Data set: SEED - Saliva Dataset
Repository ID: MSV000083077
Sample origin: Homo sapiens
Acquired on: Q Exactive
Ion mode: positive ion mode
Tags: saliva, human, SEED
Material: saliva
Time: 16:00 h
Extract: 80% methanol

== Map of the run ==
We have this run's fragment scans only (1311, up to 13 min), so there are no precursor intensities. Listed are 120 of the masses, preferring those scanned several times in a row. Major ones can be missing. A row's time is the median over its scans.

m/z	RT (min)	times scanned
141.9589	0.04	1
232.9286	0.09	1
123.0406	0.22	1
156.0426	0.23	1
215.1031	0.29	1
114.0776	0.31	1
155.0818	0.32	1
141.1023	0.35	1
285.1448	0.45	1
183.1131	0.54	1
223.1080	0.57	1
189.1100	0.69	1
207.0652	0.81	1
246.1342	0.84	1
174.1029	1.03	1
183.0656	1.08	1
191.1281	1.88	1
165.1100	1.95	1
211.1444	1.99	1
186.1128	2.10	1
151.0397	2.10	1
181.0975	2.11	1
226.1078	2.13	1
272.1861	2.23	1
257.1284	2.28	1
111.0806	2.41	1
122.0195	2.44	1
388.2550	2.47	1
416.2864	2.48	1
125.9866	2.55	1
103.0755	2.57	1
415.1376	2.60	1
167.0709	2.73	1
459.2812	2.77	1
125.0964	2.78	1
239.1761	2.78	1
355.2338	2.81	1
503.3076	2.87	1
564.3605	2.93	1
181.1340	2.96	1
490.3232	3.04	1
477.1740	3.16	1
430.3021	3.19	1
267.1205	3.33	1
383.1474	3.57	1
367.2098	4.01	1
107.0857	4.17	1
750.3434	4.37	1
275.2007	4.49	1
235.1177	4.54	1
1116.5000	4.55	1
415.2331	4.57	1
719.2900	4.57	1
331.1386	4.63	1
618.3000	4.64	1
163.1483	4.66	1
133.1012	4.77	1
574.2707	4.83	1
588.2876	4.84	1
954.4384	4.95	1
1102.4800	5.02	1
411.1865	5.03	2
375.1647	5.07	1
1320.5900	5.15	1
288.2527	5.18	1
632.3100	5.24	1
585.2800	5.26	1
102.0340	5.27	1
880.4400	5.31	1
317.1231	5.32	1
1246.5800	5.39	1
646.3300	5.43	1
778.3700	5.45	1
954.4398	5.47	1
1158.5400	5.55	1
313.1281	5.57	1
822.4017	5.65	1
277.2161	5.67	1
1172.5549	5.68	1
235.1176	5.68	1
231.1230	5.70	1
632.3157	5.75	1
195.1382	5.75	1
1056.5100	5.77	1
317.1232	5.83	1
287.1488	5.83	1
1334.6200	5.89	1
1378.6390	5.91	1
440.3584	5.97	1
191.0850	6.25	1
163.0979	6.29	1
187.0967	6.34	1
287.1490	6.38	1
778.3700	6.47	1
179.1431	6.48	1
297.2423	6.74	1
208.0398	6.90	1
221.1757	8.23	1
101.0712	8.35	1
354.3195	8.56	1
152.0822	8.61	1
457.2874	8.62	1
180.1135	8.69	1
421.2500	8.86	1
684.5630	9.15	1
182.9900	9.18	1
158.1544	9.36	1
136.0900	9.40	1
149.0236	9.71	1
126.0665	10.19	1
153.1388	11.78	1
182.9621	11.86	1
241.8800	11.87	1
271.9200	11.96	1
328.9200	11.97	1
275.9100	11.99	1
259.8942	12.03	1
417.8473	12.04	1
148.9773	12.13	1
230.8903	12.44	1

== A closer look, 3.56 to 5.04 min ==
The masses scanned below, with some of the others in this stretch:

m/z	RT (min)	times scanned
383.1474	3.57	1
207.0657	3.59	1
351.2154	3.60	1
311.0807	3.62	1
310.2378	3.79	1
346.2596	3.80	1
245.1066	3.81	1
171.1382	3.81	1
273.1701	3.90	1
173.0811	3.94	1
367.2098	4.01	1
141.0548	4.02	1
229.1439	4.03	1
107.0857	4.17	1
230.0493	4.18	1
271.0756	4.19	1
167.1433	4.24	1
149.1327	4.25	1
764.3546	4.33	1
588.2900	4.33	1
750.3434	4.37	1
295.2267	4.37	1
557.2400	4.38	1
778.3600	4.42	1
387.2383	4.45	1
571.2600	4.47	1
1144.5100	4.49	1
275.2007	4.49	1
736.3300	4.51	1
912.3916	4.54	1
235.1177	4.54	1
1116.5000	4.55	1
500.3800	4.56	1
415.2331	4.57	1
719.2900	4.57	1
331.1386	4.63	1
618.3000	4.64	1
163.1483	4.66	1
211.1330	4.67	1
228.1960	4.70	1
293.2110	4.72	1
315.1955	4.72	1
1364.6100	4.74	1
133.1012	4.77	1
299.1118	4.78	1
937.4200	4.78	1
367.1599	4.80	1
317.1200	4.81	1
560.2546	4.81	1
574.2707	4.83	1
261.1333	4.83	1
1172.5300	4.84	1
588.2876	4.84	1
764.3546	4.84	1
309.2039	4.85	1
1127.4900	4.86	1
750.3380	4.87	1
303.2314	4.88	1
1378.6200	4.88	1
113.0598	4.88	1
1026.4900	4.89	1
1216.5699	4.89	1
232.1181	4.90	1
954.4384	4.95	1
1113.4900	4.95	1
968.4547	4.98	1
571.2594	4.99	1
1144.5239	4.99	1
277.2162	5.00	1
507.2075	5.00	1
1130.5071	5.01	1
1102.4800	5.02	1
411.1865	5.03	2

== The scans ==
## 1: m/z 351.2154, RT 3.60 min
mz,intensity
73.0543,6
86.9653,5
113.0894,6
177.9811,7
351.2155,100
Best ion formula, uncertain: C18H32NaO5+. Another ion of the same compound would help confirm this.

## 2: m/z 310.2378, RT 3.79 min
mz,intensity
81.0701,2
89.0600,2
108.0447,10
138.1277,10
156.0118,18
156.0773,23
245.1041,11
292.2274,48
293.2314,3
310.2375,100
Composition C18H32NO3+; not identified further. A better scan would help confirm this.
Peak formulas, by exact mass: 310.2375 C18H32NO3+ (precursor); 292.2274 C18H30NO2+ (H2O lost); 138.1277 C9H16N+; 108.0447 C6H6NO+; 81.0701 C6H9+

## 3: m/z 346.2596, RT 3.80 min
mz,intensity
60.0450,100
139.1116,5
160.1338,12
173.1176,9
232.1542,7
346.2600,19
Best ion formula, uncertain: C18H36NO5+. A better scan would help confirm this.
Peak formulas, by exact mass: 346.2600 C18H36NO5+ (precursor); 232.1542 C11H22NO4+; 173.1176 C9H17O3+; 160.1338 C8H18NO2+; 139.1116 C9H15O+; 60.0450 C2H6NO+

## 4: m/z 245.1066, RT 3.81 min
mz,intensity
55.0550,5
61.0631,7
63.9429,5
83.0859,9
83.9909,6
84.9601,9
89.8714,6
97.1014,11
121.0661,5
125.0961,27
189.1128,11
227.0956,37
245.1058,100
Best ion formula, uncertain: C9H17N4O2S+.
Peak formulas, by exact mass: 245.1058 C9H17N4O2S+ (precursor); 227.0956 C9H15N4OS+ (H2O lost); 97.1014 C7H13+; 83.9909 C3H2NS+; 83.0859 C6H11+; 55.0550 C4H7+
Structure candidates for C9H16N4O2S [M+H]+, most likely first: 8-(5-sulfanylidene-2H-tetrazol-1-yl)octanoic acid, O=C(O)CCCCCCCn1[nH]nnc1=S: 34%; something else: 66%

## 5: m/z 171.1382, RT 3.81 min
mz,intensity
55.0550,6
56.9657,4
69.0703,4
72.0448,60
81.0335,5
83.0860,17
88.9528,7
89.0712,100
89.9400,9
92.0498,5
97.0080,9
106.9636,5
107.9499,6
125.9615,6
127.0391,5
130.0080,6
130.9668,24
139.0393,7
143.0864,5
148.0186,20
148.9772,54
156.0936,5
Composition C10H19O2+; not identified further. A better scan would help confirm this. Much of the strong signal is not assigned to this ion.

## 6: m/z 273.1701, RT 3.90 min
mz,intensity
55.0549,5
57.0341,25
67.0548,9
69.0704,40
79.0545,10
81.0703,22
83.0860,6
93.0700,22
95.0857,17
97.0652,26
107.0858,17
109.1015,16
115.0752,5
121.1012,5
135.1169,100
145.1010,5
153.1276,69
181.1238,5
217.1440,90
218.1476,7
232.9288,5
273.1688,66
Ion C14H25O5+, likely [M+H]+ of C14H24O5; structure open.
Peak formulas, by exact mass: 273.1688 C14H25O5+ (precursor); 217.1440 C11H21O4+ (C3H4O lost); 153.1276 C10H17O+; 145.1010 C11H13+; 135.1169 C10H15+; 121.1012 C9H13+; 115.0752 C6H11O2+; 109.1015 C8H13+; 107.0858 C8H11+; 97.0652 C6H9O+; 95.0857 C7H11+; 93.0700 C7H9+; 83.0860 C6H11+; 81.0703 C6H9+; 79.0545 C6H7+; 69.0704 C5H9+; 67.0548 C5H7+; 57.0341 C3H5O+; 55.0549 C4H7+

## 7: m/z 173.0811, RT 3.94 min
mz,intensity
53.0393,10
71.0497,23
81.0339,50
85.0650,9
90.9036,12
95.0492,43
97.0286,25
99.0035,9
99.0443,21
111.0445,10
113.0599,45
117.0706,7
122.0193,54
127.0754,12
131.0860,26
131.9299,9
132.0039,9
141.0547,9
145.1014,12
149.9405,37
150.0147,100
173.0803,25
Best ion formula, uncertain: C8H13O4+.

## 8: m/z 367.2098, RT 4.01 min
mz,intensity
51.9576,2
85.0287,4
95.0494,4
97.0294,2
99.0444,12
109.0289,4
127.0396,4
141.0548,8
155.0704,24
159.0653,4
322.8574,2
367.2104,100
By mass alone: 127.0396 C6H7O3+, 109.0289 C6H5O2+, 99.0444 C5H7O2+, 97.0294 C5H5O2+, 85.0287 C4H5O2+. Candidate ion formulas, none certain: C18H32NaO6+, score 0.17.

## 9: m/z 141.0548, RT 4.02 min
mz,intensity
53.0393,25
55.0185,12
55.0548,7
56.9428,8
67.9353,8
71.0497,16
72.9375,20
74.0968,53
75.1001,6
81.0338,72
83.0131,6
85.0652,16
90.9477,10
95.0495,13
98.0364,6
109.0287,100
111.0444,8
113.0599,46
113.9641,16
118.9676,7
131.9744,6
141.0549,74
Ion C7H9O3+, likely [M+H]+ of C7H8O3; structure open.
Peak formulas, by exact mass: 141.0549 C7H9O3+ (precursor); 113.0599 C6H9O2+ (CO lost); 111.0444 C6H7O2+ (CH2O lost); 109.0287 C6H5O2+ (CH4O lost); 95.0495 C6H7O+ (CH2O2 lost); 85.0652 C5H9O+ (C2O2 lost); 83.0131 C4H3O2+ (C3H6O lost); 81.0338 C5H5O+ (C2H4O2 lost); 71.0497 C4H7O+ (C3H2O2 lost); 55.0548 C4H7+ (C3H2O3 lost); 55.0185 C3H3O+ (C4H6O2 lost); 53.0393 C4H5+ (C3H4O3 lost)

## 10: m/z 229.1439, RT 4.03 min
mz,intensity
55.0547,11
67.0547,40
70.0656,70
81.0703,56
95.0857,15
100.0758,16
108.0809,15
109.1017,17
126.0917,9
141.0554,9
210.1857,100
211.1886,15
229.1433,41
By mass alone: 141.0554 C7H9O3+, 109.1017 C8H13+, 108.0809 C7H10N+, 95.0857 C7H11+, 81.0703 C6H9+, 70.0656 C4H8N+, 67.0547 C5H7+, 55.0547 C4H7+. Possible markers: 70.0656 (proline immonium).

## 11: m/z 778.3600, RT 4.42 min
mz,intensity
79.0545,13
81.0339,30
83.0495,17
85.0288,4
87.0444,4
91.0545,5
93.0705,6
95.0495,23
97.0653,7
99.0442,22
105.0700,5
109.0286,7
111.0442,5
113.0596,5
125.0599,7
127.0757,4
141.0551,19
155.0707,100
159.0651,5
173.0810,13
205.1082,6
By mass alone: 141.0551 C7H9O3+, 97.0653 C6H9O+, 95.0495 C6H7O+, 93.0705 C7H9+, 83.0495 C5H7O+, 81.0339 C5H5O+, 79.0545 C6H7+.

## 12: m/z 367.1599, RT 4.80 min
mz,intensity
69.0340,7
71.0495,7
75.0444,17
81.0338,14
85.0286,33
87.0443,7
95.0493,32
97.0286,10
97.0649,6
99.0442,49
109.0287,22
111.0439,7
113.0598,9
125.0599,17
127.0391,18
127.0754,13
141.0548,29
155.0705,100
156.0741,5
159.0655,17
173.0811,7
Best ion formula, uncertain: C15H27O10+.
Peak formulas, by exact mass: 173.0811 C8H13O4+; 159.0655 C7H11O4+; 155.0705 C8H11O3+; 141.0548 C7H9O3+; 127.0754 C7H11O2+; 127.0391 C6H7O3+; 125.0599 C7H9O2+; 113.0598 C6H9O2+; 111.0439 C6H7O2+; 109.0287 C6H5O2+; 99.0442 C5H7O2+; 97.0649 C6H9O+; 97.0286 C5H5O2+; 95.0493 C6H7O+; 87.0443 C4H7O2+; 85.0286 C4H5O2+; 81.0338 C5H5O+; 75.0444 C3H7O2+; 71.0495 C4H7O+; 69.0340 C4H5O+

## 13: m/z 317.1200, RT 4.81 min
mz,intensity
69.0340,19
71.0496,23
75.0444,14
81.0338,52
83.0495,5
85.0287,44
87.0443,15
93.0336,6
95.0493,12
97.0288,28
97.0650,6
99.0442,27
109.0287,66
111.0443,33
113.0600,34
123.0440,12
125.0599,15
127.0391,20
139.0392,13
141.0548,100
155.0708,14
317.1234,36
By mass alone: 155.0708 C8H11O3+, 97.0288 C5H5O2+, 87.0443 C4H7O2+, 85.0287 C4H5O2+, 83.0495 C5H7O+, 81.0338 C5H5O+, 75.0444 C3H7O2+, 71.0496 C4H7O+, 69.0340 C4H5O+. Candidate ion formulas, none certain: C18H18FO4+, score 0.50.

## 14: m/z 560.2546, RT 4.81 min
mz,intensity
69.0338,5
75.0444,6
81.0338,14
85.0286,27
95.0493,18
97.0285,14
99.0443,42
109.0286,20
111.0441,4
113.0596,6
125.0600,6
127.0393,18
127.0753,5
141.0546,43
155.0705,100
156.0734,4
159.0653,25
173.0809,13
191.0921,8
Ion C22H42NO15+, likely [M+NH4]+ of C22H38O15; structure open. A better scan would help confirm this.
Peak formulas, by exact mass: 191.0921 C8H15O5+; 173.0809 C8H13O4+; 159.0653 C7H11O4+; 155.0705 C8H11O3+; 141.0546 C7H9O3+; 127.0753 C7H11O2+; 127.0393 C6H7O3+; 125.0600 C7H9O2+; 113.0596 C6H9O2+; 111.0441 C6H7O2+; 109.0286 C6H5O2+; 99.0443 C5H7O2+; 97.0285 C5H5O2+; 95.0493 C6H7O+; 85.0286 C4H5O2+; 81.0338 C5H5O+; 75.0444 C3H7O2+; 69.0338 C4H5O+

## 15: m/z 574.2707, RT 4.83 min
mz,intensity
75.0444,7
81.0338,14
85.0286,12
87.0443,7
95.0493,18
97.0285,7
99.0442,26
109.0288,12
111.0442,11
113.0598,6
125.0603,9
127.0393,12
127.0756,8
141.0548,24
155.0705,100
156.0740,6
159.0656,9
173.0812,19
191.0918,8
Ion C23H44NO15+, likely [M+NH4]+ of C23H40O15; structure open.
Peak formulas, by exact mass: 191.0918 C8H15O5+; 173.0812 C8H13O4+; 159.0656 C7H11O4+; 155.0705 C8H11O3+; 141.0548 C7H9O3+; 127.0756 C7H11O2+; 127.0393 C6H7O3+; 125.0603 C7H9O2+; 113.0598 C6H9O2+; 111.0442 C6H7O2+; 109.0288 C6H5O2+; 99.0442 C5H7O2+; 97.0285 C5H5O2+; 95.0493 C6H7O+; 87.0443 C4H7O2+; 85.0286 C4H5O2+; 81.0338 C5H5O+; 75.0444 C3H7O2+

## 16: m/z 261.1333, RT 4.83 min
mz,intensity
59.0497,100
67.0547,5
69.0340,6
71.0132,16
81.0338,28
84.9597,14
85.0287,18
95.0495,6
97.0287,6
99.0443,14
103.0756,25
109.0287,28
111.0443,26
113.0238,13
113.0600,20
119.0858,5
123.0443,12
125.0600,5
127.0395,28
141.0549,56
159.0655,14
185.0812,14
Best ion formula, uncertain: C12H21O6+.
Peak formulas, by exact mass: 185.0812 C9H13O4+ (C3H8O2 lost); 159.0655 C7H11O4+; 141.0549 C7H9O3+; 127.0395 C6H7O3+; 125.0600 C7H9O2+; 123.0443 C7H7O2+; 119.0858 C9H11+; 113.0600 C6H9O2+; 113.0238 C5H5O3+; 111.0443 C6H7O2+; 109.0287 C6H5O2+; 103.0756 C5H11O2+; 99.0443 C5H7O2+; 97.0287 C5H5O2+; 95.0495 C6H7O+; 85.0287 C4H5O2+; 81.0338 C5H5O+; 71.0132 C3H3O2+; 69.0340 C4H5O+; 67.0547 C5H7+; 59.0497 C3H7O+

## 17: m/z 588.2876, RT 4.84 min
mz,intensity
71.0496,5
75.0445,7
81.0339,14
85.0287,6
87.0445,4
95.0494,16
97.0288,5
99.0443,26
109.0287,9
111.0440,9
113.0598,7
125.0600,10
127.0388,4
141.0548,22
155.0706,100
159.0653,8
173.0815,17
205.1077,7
Best ion formula, uncertain: C24H46NO15+.
Peak formulas, by exact mass: 205.1077 C9H17O5+; 173.0815 C8H13O4+; 159.0653 C7H11O4+; 155.0706 C8H11O3+; 141.0548 C7H9O3+; 127.0388 C6H7O3+; 125.0600 C7H9O2+; 113.0598 C6H9O2+; 111.0440 C6H7O2+; 109.0287 C6H5O2+; 99.0443 C5H7O2+; 97.0288 C5H5O2+; 95.0494 C6H7O+; 87.0445 C4H7O2+; 85.0287 C4H5O2+; 81.0339 C5H5O+; 75.0445 C3H7O2+; 71.0496 C4H7O+

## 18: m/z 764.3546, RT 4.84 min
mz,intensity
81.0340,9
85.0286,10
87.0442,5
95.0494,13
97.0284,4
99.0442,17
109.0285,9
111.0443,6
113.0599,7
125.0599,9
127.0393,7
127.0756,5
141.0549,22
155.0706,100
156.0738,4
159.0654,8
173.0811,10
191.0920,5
Ion C31H58NO20+, likely [M+NH4]+ of C31H54O20; structure open.
Peak formulas, by exact mass: 191.0920 C8H15O5+; 173.0811 C8H13O4+; 159.0654 C7H11O4+; 155.0706 C8H11O3+; 141.0549 C7H9O3+; 127.0756 C7H11O2+; 127.0393 C6H7O3+; 125.0599 C7H9O2+; 113.0599 C6H9O2+; 111.0443 C6H7O2+; 109.0285 C6H5O2+; 99.0442 C5H7O2+; 97.0284 C5H5O2+; 95.0494 C6H7O+; 87.0442 C4H7O2+; 85.0286 C4H5O2+; 81.0340 C5H5O+

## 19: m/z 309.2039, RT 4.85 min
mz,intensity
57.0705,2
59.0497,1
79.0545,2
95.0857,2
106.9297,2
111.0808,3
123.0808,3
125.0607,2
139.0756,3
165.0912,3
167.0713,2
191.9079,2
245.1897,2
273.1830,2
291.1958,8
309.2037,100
Best ion formula, uncertain: C16H30NaO4+. A better scan would help confirm this.
Peak formulas, by exact mass: 309.2037 C16H30NaO4+ (precursor); 165.0912 C10H13O2+; 139.0756 C8H11O2+; 125.0607 C7H9O2+; 123.0808 C8H11O+; 111.0808 C7H11O+; 95.0857 C7H11+; 79.0545 C6H7+; 59.0497 C3H7O+; 57.0705 C4H9+

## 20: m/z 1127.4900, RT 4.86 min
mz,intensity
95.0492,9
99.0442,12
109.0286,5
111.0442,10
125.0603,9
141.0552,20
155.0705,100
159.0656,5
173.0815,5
Tentatively Demethyl chromomycin A4, COC(C(=O)C(O)C(C)O)C1Cc2cc3cc(OC4CC(OC5CC(O)C(OC)C(C)O5)C(OC(C)=O)C(C)O4)c(C)c(O)c3c(O)c2C(=O)C1OC1CC(OC2CC(OC3CC(C)(O)C(O)C(C)O3)C(O)C(C)O2)C(O)CO1 or a related isomer (C54H78O25, [M+H]+).
Peak formulas, by exact mass: 173.0815 C8H13O4+; 159.0656 C7H11O4+; 155.0705 C8H11O3+; 141.0552 C7H9O3+; 125.0603 C7H9O2+; 111.0442 C6H7O2+; 109.0286 C6H5O2+; 99.0442 C5H7O2+; 95.0492 C6H7O+

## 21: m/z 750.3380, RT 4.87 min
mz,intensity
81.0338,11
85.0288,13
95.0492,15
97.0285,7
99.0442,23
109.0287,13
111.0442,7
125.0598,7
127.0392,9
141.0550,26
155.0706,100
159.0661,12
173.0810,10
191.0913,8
By mass alone: 85.0288 C4H5O2+, 81.0338 C5H5O+. Candidate ion formulas, none certain: C30H56NO20+, score 0.25.

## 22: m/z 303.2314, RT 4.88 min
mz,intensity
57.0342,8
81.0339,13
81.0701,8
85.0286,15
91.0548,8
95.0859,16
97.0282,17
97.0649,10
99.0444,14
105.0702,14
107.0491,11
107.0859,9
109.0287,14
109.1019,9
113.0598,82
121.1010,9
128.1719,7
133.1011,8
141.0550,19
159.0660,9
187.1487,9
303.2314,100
Best ion formula, uncertain: C20H31O2+.
Peak formulas, by exact mass: 303.2314 C20H31O2+ (precursor); 187.1487 C14H19+; 133.1011 C10H13+; 121.1010 C9H13+; 113.0598 C6H9O2+; 109.1019 C8H13+; 109.0287 C6H5O2+; 107.0859 C8H11+; 107.0491 C7H7O+; 105.0702 C8H9+; 99.0444 C5H7O2+; 97.0649 C6H9O+; 97.0282 C5H5O2+; 95.0859 C7H11+; 91.0548 C7H7+; 85.0286 C4H5O2+; 81.0701 C6H9+; 81.0339 C5H5O+; 57.0342 C3H5O+

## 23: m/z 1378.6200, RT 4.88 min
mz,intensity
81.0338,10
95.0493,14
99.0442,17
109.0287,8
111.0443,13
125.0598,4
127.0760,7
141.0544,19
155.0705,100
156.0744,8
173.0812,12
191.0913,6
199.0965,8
By mass alone: 127.0760 C7H11O2+, 81.0338 C5H5O+.

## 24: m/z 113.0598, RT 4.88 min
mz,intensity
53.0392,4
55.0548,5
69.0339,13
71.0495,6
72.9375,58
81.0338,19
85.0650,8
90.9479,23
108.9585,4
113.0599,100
Ion C6H9O2+, likely [M+H]+ of C6H8O2; structure open.

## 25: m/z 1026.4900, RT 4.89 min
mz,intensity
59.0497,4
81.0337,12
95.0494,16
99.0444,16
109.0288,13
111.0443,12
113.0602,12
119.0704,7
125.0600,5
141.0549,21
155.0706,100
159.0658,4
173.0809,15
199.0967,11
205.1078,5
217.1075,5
By mass alone: 119.0704 C5H11O3+, 113.0602 C6H9O2+, 109.0288 C6H5O2+, 99.0444 C5H7O2+, 95.0494 C6H7O+.

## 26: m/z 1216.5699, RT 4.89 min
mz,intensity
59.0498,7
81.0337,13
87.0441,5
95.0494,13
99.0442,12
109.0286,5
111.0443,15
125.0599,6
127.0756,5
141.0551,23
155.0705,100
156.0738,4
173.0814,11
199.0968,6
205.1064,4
By mass alone: 141.0551 C7H9O3+, 95.0494 C6H7O+, 59.0498 C3H7O+.

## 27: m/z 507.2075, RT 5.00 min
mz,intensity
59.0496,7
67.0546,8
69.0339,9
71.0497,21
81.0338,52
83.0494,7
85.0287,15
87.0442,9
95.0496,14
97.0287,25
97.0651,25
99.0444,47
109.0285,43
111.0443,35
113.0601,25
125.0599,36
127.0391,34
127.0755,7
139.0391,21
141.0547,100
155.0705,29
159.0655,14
Composition C22H35O13+; not identified further.
Peak formulas, by exact mass: 159.0655 C7H11O4+; 155.0705 C8H11O3+; 141.0547 C7H9O3+; 139.0391 C7H7O3+; 127.0755 C7H11O2+; 127.0391 C6H7O3+; 125.0599 C7H9O2+; 113.0601 C6H9O2+; 111.0443 C6H7O2+; 109.0285 C6H5O2+; 99.0444 C5H7O2+; 97.0651 C6H9O+; 97.0287 C5H5O2+; 95.0496 C6H7O+; 87.0442 C4H7O2+; 85.0287 C4H5O2+; 83.0494 C5H7O+; 81.0338 C5H5O+; 71.0497 C4H7O+; 69.0339 C4H5O+; 67.0546 C5H7+; 59.0496 C3H7O+

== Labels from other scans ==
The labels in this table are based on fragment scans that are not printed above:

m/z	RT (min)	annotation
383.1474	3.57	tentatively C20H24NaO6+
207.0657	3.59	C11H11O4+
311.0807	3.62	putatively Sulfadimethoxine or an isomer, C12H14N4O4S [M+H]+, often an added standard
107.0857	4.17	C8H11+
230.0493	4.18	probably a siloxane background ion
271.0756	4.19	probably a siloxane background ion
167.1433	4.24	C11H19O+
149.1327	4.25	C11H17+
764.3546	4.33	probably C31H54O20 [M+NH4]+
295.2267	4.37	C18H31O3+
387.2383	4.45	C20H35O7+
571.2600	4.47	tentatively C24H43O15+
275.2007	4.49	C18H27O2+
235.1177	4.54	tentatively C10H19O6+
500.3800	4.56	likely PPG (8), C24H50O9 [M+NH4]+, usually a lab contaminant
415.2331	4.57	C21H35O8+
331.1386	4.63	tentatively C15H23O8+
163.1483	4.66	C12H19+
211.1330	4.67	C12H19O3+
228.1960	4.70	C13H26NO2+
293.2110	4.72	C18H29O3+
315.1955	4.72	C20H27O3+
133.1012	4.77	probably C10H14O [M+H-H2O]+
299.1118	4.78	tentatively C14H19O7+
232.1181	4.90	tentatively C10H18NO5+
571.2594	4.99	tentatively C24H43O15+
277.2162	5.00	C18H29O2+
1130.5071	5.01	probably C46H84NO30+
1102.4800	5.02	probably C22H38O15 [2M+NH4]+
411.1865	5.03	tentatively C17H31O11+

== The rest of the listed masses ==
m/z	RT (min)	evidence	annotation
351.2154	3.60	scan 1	tentatively C18H32NaO5+
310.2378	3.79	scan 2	probably C18H32NO3+
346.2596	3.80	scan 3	tentatively C18H36NO5+
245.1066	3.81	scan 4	tentatively C9H17N4O2S+
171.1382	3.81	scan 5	probably C10H19O2+ (the spectrum may be mixed)
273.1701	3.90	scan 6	probably C14H24O5 [M+H]+
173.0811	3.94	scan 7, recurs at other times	tentatively C8H13O4+ (perhaps background, or a peak's tail)
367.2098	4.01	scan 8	unknown
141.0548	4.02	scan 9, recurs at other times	probably C7H8O3 [M+H]+ (perhaps background, or a peak's tail)
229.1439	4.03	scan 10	unknown
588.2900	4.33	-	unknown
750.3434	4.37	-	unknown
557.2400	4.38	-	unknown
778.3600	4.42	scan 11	unknown
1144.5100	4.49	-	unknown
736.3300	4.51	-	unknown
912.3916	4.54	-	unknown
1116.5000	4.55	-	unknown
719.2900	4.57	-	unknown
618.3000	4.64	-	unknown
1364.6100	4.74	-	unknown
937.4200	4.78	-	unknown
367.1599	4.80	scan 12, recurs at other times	tentatively C15H27O10+ (perhaps background, or a peak's tail)
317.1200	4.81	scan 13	unknown
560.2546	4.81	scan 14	probably C22H38O15 [M+NH4]+
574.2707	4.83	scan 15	probably C23H40O15 [M+NH4]+
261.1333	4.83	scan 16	tentatively C12H21O6+
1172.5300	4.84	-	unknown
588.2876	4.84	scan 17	tentatively C24H46NO15+
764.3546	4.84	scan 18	probably C31H54O20 [M+NH4]+
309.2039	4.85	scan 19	tentatively C16H30NaO4+
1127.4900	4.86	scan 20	tentatively Demethyl chromomycin A4 or an isomer, C54H78O25 [M+H]+
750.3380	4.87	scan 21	unknown
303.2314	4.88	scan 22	tentatively C20H31O2+
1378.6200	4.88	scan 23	unknown
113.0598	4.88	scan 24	probably C6H8O2 [M+H]+
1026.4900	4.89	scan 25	unknown
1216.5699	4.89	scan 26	unknown
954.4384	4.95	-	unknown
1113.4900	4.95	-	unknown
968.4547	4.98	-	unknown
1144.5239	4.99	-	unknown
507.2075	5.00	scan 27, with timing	probably [M+H-2H2O]+ of the molecule that gives 1102.4800 (C22H38O15)

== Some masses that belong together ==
- At 5.02 min, 2 masses probably come from one molecule, C22H38O15: 1102.4800 [2M+NH4]+ and 507.2075 [M+H-2H2O]+.